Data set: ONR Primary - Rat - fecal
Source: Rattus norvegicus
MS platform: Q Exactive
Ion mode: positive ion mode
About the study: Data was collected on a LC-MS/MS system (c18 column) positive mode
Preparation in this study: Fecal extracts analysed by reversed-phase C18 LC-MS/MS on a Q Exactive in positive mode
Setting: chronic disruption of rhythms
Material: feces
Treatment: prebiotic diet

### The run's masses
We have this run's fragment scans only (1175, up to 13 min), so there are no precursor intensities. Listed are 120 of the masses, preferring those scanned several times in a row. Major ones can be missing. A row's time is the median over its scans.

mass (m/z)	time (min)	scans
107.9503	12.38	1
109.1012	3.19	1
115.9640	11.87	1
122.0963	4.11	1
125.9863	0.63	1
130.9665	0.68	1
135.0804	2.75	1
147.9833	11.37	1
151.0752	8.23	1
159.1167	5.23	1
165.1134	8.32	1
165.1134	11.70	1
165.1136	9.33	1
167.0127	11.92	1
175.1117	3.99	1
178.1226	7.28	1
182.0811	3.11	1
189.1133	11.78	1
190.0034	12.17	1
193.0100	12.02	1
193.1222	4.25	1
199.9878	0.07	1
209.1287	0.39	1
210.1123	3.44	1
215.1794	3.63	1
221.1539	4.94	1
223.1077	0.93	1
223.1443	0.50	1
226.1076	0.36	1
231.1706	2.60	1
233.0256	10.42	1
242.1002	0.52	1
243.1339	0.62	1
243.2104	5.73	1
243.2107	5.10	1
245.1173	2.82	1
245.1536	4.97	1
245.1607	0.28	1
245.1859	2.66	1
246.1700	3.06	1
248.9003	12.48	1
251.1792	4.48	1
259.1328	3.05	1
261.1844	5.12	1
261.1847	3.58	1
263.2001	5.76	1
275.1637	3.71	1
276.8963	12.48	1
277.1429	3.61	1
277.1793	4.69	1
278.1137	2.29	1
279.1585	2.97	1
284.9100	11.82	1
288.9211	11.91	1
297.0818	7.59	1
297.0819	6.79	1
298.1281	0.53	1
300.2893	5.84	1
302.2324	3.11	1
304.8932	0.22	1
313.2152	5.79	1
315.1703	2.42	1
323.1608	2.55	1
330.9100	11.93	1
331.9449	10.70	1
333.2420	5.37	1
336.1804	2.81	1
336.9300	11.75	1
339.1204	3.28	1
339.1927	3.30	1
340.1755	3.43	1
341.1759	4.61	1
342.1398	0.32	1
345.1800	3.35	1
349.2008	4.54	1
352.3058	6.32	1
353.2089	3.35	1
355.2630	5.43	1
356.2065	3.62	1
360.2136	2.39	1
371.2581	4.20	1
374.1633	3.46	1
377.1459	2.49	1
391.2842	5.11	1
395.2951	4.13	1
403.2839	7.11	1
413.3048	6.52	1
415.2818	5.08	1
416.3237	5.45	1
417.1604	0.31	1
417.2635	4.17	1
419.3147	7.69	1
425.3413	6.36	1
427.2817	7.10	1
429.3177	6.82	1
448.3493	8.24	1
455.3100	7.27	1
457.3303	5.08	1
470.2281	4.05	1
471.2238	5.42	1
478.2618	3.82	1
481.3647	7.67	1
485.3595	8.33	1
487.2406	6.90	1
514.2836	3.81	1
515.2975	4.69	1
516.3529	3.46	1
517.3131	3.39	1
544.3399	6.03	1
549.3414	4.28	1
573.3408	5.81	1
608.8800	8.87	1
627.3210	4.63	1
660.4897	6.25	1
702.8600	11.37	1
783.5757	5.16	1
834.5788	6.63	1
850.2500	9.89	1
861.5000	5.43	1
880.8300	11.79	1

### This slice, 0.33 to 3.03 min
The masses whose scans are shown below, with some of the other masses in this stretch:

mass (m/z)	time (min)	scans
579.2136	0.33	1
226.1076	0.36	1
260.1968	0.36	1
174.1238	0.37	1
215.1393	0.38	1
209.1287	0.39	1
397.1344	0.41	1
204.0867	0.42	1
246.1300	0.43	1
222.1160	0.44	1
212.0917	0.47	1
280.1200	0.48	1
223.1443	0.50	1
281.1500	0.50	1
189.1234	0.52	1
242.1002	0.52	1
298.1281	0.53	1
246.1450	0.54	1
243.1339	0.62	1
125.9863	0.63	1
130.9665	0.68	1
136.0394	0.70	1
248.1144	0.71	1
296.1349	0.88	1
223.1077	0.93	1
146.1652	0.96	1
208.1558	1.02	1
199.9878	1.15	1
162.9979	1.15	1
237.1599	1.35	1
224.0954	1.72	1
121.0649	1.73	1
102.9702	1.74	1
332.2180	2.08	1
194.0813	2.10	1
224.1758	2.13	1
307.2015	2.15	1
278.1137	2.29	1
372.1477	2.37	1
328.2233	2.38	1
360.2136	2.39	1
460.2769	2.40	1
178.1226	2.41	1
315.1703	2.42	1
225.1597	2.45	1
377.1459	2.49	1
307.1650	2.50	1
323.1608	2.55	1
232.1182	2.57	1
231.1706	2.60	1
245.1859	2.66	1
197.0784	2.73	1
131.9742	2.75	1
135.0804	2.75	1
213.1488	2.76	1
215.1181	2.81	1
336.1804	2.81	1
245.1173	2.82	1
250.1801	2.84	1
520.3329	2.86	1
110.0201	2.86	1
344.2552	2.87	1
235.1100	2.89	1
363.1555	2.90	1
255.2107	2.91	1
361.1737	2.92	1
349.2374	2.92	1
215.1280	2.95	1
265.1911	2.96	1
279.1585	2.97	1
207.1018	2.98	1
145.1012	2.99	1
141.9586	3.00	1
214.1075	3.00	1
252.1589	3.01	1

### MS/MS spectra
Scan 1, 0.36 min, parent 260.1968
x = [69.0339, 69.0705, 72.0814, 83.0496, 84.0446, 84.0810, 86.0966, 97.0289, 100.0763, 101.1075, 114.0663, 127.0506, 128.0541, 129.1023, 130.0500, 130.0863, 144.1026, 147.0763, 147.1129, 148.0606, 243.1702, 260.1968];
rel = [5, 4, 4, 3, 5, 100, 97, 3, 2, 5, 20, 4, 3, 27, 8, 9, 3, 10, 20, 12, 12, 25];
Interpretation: Likely formula C12H25N3O3 ([M+H]+, ion C12H26N3O3+). Likely class: Carboxylic acids and derivatives.
Chance of each structure for C12H25N3O3 [M+H]+: isoleucyl-lysine, CCC(C)C(N)C(=O)NC(CCCCN)C(=O)O 0.17; leucyllysine, CC(C)CC(N)C(=O)NC(CCCCN)C(=O)O 0.10; H-Lys-Leu-OH, CC(C)CC(NC(=O)C(N)CCCCN)C(=O)O 0.04; Lysyl-Isoleucine, CCC(C)C(NC(=O)C(N)CCCCN)C(=O)O 0.04; not listed 0.65
Annotated peaks: 260.1968 = C12H26N3O3+ (precursor); 243.1702 = C12H23N2O3+; 147.1129 = C6H15N2O2+; 147.0763 = C5H11N2O3+; 130.0863 = C6H12NO2+; 130.0500 = C5H8NO3+; 129.1023 = C6H13N2O+; 127.0506 = C5H7N2O2+; 114.0663 = C4H8N3O+; 101.1075 = C5H13N2+; 86.0966 = C5H12N+; 84.0810 = C5H10N+; 84.0446 = C4H6NO+; 72.0814 = C4H10N+; 69.0339 = C4H5O+

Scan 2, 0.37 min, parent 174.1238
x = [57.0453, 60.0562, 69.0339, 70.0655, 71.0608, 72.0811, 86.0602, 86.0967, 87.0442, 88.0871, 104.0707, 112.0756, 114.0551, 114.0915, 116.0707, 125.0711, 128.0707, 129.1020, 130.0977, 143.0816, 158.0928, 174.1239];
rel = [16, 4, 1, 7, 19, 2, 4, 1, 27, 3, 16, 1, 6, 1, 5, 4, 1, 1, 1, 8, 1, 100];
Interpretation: Likely formula C7H15N3O2 ([M+H]+, ion C7H16N3O2+). Likely class: Carboxylic acids and derivatives.
Chance of each structure for C7H15N3O2 [M+H]+: CN=C(NC)NCCCC(=O)O (in silico) 0.21; not listed 0.79
Annotated peaks: 174.1239 = C7H16N3O2+ (precursor); 158.0928 = C6H12N3O2+; 143.0816 = C6H11N2O2+; 130.0977 = C5H12N3O+; 128.0707 = C6H10NO2+; 125.0711 = C6H9N2O+; 116.0707 = C5H10NO2+; 114.0551 = C5H8NO2+; 112.0756 = C6H10NO+; 104.0707 = C4H10NO2+; 88.0871 = C3H10N3+; 87.0442 = C4H7O2+; 86.0602 = C4H8NO+; 72.0811 = C4H10N+; 71.0608 = C3H7N2+; 70.0655 = C4H8N+; 69.0339 = C4H5O+; 57.0453 = C2H5N2+

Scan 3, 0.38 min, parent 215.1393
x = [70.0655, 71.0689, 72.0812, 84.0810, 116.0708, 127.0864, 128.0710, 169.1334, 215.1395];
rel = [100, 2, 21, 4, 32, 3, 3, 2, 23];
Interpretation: H-Pro-Val-OH, C10H18N2O3, [M+H]+, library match (level 2). SMILES CC(C)C(NC(=O)C1CCCN1)C(=O)O Isomers are not excluded. Belongs to Organic acids and derivatives > Carboxylic acids and derivatives.
Annotated peaks: 215.1395 = C10H19N2O3+ (precursor); 169.1334 = C9H17N2O+; 116.0708 = C5H10NO2+; 84.0810 = C5H10N+; 72.0812 = C4H10N+ valine immonium; 70.0655 = C4H8N+ pyrrolinium (proline/pyrrolidine immonium)

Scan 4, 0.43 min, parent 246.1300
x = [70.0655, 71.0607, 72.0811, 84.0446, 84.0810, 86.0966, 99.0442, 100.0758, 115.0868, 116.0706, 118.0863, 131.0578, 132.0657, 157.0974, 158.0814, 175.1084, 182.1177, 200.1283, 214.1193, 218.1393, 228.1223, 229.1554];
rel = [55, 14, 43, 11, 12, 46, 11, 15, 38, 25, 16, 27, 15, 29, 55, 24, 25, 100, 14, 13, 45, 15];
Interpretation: Small ions: 118.0863 C5H12NO2+, 86.0966 C5H12N+, 84.0810 C5H10N+, 72.0811 C4H10N+, 70.0655 C4H8N+. Formula: undetermined. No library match.

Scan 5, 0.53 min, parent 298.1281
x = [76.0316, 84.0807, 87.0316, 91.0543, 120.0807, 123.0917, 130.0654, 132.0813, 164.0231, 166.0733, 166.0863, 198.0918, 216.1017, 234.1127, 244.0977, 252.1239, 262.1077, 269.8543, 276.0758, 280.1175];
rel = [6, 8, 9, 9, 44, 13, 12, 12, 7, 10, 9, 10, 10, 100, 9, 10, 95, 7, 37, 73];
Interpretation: Likely formula C14H19NO6 ([M+H]+, ion C14H20NO6+). Likely class: Carboxylic acids and derivatives.
Chance of each structure for C14H19NO6 [M+H]+: O=C(O)C(Cc1ccccc1)NCC1(O)OCC(O)C1O 0.24; O=C(O)C(Cc1ccccc1)NCC(=O)C(O)C(O)CO 0.19; not listed 0.57
Annotated peaks: 280.1175 = C14H18NO5+; 262.1077 = C14H16NO4+; 252.1239 = C13H18NO4+; 244.0977 = C14H14NO3+; 234.1127 = C13H16NO3+; 216.1017 = C13H14NO2+; 198.0918 = C13H12NO+; 166.0863 = C9H12NO2+; 132.0813 = C9H10N+; 130.0654 = C9H8N+; 120.0807 = C8H10N+; 91.0543 = C7H7+; 84.0807 = C5H10N+

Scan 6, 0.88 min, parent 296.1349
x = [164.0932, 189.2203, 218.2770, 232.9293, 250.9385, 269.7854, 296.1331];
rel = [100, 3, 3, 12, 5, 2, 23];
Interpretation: [M+H]+ of C12H17N5O4; a weak lead is N6,N6-Dimethyladenosine, CN(C)c1ncnc2c1ncn2C1OC(CO)C(O)C1O or something close to it. Likely class: Purine nucleosides. This scan alone may not settle the call.
Chance of each structure for C12H17N5O4 [M+H]+: N6,N6-Dimethyladenosine, CN(C)c1ncnc2c1ncn2C1OC(CO)C(O)C1O 0.34; n6-ethyladenosine, CCNc1ncnc2c1ncn2C1OC(CO)C(O)C1O 0.10; not listed 0.56
Annotated peaks: 296.1331 = C12H18N5O4+ (precursor); 164.0932 = C7H10N5+

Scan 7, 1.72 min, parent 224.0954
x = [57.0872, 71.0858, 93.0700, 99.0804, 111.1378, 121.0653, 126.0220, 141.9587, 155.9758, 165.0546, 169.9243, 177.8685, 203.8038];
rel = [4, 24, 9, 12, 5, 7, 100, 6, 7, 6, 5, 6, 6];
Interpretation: Likely formula C8H17NO4S ([M+H]+, ion C8H18NO4S+). Likely class: Fatty Acyls.
Annotated peaks: 126.0220 = C2H8NO3S+; 121.0653 = C8H9O+; 99.0804 = C6H11O+; 93.0700 = C7H9+; 71.0858 = C5H11+

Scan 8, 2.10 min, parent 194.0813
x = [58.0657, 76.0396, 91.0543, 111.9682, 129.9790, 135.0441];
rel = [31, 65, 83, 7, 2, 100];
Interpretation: Best structure, with high confidence: Phenylacetylglycine, O=C(O)CNC(=O)Cc1ccccc1 (C10H11NO3, [M+H]+). Likely class: Carboxylic acids and derivatives.
Chance of each structure for C10H11NO3 [M+H]+: Phenylacetylglycine, O=C(O)CNC(=O)Cc1ccccc1 0.91; not listed 0.09
Annotated peaks: 135.0441 = C8H7O2+; 91.0543 = C7H7+ benzyl/tropylium; 76.0396 = C2H6NO2+; 58.0657 = C3H8N+

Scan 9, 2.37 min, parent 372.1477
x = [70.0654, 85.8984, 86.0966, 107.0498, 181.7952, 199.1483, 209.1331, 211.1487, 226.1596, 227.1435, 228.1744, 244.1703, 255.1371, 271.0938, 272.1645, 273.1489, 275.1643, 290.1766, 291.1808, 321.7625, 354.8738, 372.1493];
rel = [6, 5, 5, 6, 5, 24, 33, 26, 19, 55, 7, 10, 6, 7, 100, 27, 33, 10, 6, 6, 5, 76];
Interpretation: Formula candidates: C17H26NO6S+, score 0.74; C20H23ClN3O2+, score 0.26. Assuming C17H26NO6S+: assigned product ions: 290.1766 C17H24NO3+, 275.1643 C17H23O3+, 273.1489 C17H21O3+, 272.1645 C17H22NO2+, 244.1703 C16H22NO+, 228.1744 C16H22N+, 227.1435 C16H19O+, 226.1596 C16H20N+, 211.1487 C16H19+, 209.1331 C16H17+, 199.1483 C15H19+, 107.0498 C7H7O+, 86.0966 C5H12N+, 70.0654 C4H8N+. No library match.

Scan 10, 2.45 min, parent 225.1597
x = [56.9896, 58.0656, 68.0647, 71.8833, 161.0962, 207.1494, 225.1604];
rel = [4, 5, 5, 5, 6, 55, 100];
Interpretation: Ion formula C12H21N2O2+; adduct and structure open.
Annotated peaks: 225.1604 = C12H21N2O2+ (precursor); 207.1494 = C12H19N2O+; 161.0962 = C11H13O+; 58.0656 = C3H8N+

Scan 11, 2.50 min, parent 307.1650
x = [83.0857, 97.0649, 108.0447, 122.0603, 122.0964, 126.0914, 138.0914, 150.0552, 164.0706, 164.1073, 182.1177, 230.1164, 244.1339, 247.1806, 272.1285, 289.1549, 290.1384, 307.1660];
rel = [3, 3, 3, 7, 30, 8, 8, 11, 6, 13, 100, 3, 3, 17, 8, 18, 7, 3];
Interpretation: Ion formula C16H23N2O4+; adduct and structure open. This scan alone may not settle the call.
Annotated peaks: 307.1660 = C16H23N2O4+ (precursor); 290.1384 = C16H20NO4+; 289.1549 = C16H21N2O3+; 272.1285 = C16H18NO3+; 182.1177 = C10H16NO2+; 164.1073 = C10H14NO+; 164.0706 = C9H10NO2+; 150.0552 = C8H8NO2+; 138.0914 = C8H12NO+; 126.0914 = C7H12NO+; 122.0964 = C8H12N+; 122.0603 = C7H8NO+

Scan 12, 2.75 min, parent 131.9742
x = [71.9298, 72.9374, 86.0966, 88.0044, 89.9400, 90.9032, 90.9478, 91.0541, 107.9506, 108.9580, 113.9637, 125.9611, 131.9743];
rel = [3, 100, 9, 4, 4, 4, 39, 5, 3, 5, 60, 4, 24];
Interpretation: Reads as inorganic or metal-containing ion.

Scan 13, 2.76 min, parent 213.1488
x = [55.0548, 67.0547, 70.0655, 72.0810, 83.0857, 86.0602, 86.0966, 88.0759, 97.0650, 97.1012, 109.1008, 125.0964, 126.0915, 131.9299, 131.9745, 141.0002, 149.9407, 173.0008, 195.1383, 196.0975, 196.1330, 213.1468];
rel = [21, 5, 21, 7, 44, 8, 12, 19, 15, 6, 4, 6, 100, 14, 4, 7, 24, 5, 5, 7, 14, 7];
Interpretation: Small ions: 125.0964 C8H13O+, 97.1012 C7H13+, 97.0650 C6H9O+, 83.0857 C6H11+, 67.0547 C5H7+, 55.0548 C4H7+. Formula: undetermined. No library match.

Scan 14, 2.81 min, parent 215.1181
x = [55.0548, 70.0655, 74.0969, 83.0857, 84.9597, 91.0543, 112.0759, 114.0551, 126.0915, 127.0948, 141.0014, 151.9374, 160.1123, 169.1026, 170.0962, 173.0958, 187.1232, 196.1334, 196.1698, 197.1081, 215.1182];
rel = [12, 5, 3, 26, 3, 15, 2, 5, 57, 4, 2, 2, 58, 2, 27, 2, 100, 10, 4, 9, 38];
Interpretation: Ion formula C13H15N2O+; adduct and structure open.
Annotated peaks: 215.1182 = C13H15N2O+ (precursor); 197.1081 = C13H13N2+; 187.1232 = C12H15N2+; 170.0962 = C12H12N+; 160.1123 = C11H14N+; 126.0915 = C7H12NO+; 91.0543 = C7H7+; 83.0857 = C6H11+; 70.0655 = C4H8N+; 55.0548 = C4H7+

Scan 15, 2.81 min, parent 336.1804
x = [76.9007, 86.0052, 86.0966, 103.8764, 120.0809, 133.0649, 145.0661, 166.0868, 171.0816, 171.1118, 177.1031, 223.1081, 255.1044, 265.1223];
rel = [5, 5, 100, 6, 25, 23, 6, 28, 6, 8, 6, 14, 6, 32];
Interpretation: Ion formula C18H26NO5+; adduct and structure open. This scan alone may not settle the call.
Annotated peaks: 265.1223 = C18H17O2+; 171.0816 = C12H11O+; 166.0868 = C9H12NO2+; 133.0649 = C9H9O+

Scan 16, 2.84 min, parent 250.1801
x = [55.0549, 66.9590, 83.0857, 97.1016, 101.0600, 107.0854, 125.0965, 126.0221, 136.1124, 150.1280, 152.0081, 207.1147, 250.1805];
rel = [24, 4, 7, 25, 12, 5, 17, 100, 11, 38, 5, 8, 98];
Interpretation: Best ion formula, uncertain: C15H24NO2+.
Annotated peaks: 250.1805 = C15H24NO2+ (precursor); 150.1280 = C10H16N+; 136.1124 = C9H14N+; 125.0965 = C8H13O+; 107.0854 = C8H11+; 101.0600 = C5H9O2+; 97.1016 = C7H13+; 83.0857 = C6H11+; 55.0549 = C4H7+

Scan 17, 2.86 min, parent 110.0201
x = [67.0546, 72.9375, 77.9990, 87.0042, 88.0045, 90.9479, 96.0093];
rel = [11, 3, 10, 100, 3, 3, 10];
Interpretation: Reads as inorganic or metal-containing ion. This scan alone may not settle the call.

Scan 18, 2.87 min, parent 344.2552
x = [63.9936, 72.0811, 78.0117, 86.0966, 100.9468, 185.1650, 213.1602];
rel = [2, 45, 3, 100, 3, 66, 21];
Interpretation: Likely formula C17H33N3O4 ([M+H]+, ion C17H34N3O4+). Likely class: Polypeptides.
Chance of each structure for C17H33N3O4 [M+H]+: Val-Ile-Ile, CCC(C)C(NC(=O)C(NC(=O)C(N)C(C)C)C(C)CC)C(=O)O 0.06; Val-Ile-Leu, CCC(C)C(NC(=O)C(N)C(C)C)C(=O)NC(CC(C)C)C(=O)O 0.04; Val-Leu-Ile, CCC(C)C(NC(=O)C(CC(C)C)NC(=O)C(N)C(C)C)C(=O)O 0.03; not listed 0.87
Annotated peaks: 213.1602 = C11H21N2O2+; 185.1650 = C10H21N2O+; 86.0966 = C5H12N+; 72.0811 = C4H10N+

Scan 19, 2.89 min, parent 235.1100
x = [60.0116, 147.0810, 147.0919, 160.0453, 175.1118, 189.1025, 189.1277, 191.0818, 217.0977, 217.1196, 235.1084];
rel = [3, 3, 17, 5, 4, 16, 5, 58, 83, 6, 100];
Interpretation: Likely formula C12H14N2O3 ([M+H]+, ion C12H15N2O3+).
Annotated peaks: 235.1084 = C12H15N2O3+ (precursor); 217.0977 = C12H13N2O2+; 191.0818 = C10H11N2O2+; 189.1025 = C11H13N2O+; 147.0919 = C9H11N2+; 147.0810 = C10H11O+

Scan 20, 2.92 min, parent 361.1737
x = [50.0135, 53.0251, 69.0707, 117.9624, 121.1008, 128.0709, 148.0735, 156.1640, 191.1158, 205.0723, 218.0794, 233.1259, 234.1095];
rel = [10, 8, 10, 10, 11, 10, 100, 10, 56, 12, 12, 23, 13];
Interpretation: Small ions: 128.0709 C6H10NO2+, 121.1008 C9H13+. Formula candidates: C17H26N2NaO5+, score 0.16. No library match.

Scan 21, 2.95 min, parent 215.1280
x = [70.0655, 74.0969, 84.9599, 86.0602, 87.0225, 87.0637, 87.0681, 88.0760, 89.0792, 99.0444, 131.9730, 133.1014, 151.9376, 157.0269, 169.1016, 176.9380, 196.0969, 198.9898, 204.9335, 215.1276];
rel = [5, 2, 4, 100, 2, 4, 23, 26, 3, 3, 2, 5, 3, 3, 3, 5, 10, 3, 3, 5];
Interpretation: Ion formula C11H19O4+; adduct and structure open. This scan alone may not settle the call. Some main peaks are unassigned, so the spectrum may be mixed.

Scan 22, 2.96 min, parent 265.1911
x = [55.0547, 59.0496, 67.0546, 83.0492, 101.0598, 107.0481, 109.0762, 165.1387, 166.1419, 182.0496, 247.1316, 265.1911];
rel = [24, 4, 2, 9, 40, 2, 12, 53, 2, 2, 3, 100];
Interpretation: Best ion formula, uncertain: C15H25N2O2+.
Annotated peaks: 265.1911 = C15H25N2O2+ (precursor); 165.1387 = C10H17N2+; 109.0762 = C6H9N2+; 101.0598 = C5H9O2+; 83.0492 = C5H7O+; 59.0496 = C3H7O+; 55.0547 = C4H7+

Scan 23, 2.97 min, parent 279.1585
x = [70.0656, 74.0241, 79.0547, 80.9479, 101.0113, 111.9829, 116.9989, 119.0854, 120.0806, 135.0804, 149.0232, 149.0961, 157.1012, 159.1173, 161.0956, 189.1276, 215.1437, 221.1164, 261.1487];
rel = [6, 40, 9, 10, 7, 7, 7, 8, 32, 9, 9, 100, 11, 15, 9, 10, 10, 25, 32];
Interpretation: Losses from the precursor: H2O to 261.1487. Small ions: 159.1173 C12H15+, 157.1012 C12H13+, 149.0961 C10H13O+, 120.0806 C8H10N+, 119.0854 C9H11+, 79.0547 C6H7+, 74.0241 C2H4NO2+, 70.0656 C4H8N+. Formula: undetermined. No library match.

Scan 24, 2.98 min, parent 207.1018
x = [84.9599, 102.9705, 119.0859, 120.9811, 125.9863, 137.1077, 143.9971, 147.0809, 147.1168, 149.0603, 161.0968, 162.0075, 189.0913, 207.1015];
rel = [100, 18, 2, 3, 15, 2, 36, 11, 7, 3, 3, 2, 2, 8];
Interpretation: Reads as calcium adduct ion (CaC6H19N2O3+).

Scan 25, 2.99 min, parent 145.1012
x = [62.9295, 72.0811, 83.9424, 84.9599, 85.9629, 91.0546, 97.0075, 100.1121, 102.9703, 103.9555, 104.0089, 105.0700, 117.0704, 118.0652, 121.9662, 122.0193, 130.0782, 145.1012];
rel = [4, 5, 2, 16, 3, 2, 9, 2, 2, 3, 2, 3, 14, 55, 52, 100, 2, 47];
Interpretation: Best ion formula, uncertain: C11H13+. May be an in-source fragment. Some main peaks are unassigned, so the spectrum may be mixed.

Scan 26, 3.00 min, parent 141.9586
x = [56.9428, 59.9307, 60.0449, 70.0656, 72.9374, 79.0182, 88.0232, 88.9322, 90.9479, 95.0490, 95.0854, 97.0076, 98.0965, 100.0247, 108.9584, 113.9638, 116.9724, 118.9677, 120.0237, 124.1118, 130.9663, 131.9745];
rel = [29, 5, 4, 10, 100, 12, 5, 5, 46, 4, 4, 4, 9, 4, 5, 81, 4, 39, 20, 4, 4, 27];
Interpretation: Reads as inorganic or metal-containing ion.

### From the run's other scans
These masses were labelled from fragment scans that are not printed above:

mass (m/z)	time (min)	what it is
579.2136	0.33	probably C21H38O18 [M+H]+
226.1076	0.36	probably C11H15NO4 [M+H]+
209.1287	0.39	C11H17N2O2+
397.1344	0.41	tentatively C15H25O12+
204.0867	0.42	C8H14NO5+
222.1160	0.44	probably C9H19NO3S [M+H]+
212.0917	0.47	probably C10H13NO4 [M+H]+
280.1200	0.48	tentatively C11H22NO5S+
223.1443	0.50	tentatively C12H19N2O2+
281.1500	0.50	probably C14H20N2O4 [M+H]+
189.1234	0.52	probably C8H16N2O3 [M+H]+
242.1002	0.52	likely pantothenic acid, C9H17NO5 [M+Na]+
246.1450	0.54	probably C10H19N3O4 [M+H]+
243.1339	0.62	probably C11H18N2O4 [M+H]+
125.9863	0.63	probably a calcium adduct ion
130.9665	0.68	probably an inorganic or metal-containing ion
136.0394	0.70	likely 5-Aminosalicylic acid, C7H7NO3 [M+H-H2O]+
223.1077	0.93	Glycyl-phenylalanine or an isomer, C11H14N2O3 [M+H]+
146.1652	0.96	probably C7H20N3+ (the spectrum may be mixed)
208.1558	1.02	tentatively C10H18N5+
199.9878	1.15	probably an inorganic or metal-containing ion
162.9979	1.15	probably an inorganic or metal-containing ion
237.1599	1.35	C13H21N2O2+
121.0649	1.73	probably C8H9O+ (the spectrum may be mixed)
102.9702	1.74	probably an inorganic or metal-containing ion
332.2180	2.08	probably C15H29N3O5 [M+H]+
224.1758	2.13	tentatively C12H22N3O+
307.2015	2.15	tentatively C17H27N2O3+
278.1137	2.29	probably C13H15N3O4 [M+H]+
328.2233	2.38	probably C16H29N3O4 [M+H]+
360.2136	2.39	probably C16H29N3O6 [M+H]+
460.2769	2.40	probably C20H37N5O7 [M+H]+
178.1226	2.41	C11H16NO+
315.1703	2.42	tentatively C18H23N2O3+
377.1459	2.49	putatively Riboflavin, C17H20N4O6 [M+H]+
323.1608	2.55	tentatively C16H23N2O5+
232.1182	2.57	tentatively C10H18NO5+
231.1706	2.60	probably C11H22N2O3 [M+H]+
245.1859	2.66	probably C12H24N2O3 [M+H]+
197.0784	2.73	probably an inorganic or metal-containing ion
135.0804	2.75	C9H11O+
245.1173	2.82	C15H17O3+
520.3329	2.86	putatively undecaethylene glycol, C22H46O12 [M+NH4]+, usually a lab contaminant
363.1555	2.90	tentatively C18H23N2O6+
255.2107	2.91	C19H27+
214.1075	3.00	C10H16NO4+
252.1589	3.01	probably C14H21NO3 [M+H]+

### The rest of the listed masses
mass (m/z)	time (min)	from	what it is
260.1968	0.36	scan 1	probably C12H25N3O3 [M+H]+
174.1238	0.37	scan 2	probably C7H15N3O2 [M+H]+
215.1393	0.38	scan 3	putatively H-Pro-Val-OH, C10H18N2O3 [M+H]+
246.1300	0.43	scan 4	unknown
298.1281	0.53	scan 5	probably C14H19NO6 [M+H]+
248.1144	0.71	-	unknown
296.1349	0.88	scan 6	tentatively N6,N6-Dimethyladenosine or an isomer, C12H17N5O4 [M+H]+
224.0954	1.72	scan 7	probably C8H17NO4S [M+H]+
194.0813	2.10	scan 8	Phenylacetylglycine, C10H11NO3 [M+H]+
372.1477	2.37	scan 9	unknown
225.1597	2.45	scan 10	C12H21N2O2+
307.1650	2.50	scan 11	probably C16H23N2O4+
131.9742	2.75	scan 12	probably an inorganic or metal-containing ion
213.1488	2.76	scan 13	unknown
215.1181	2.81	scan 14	C13H15N2O+
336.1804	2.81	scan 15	probably C18H26NO5+
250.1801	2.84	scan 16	tentatively C15H24NO2+
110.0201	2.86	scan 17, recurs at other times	probably an inorganic or metal-containing ion (perhaps background, or a peak's tail)
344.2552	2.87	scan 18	probably C17H33N3O4 [M+H]+
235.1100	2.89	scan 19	probably C12H14N2O3 [M+H]+
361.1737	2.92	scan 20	unknown
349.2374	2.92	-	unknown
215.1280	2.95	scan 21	probably C11H19O4+ (the spectrum may be mixed)
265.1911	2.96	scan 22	tentatively C15H25N2O2+
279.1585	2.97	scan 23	unknown
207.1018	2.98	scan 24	probably a calcium adduct ion
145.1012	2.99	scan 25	tentatively C11H13+ (the spectrum may be mixed)
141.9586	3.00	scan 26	probably an inorganic or metal-containing ion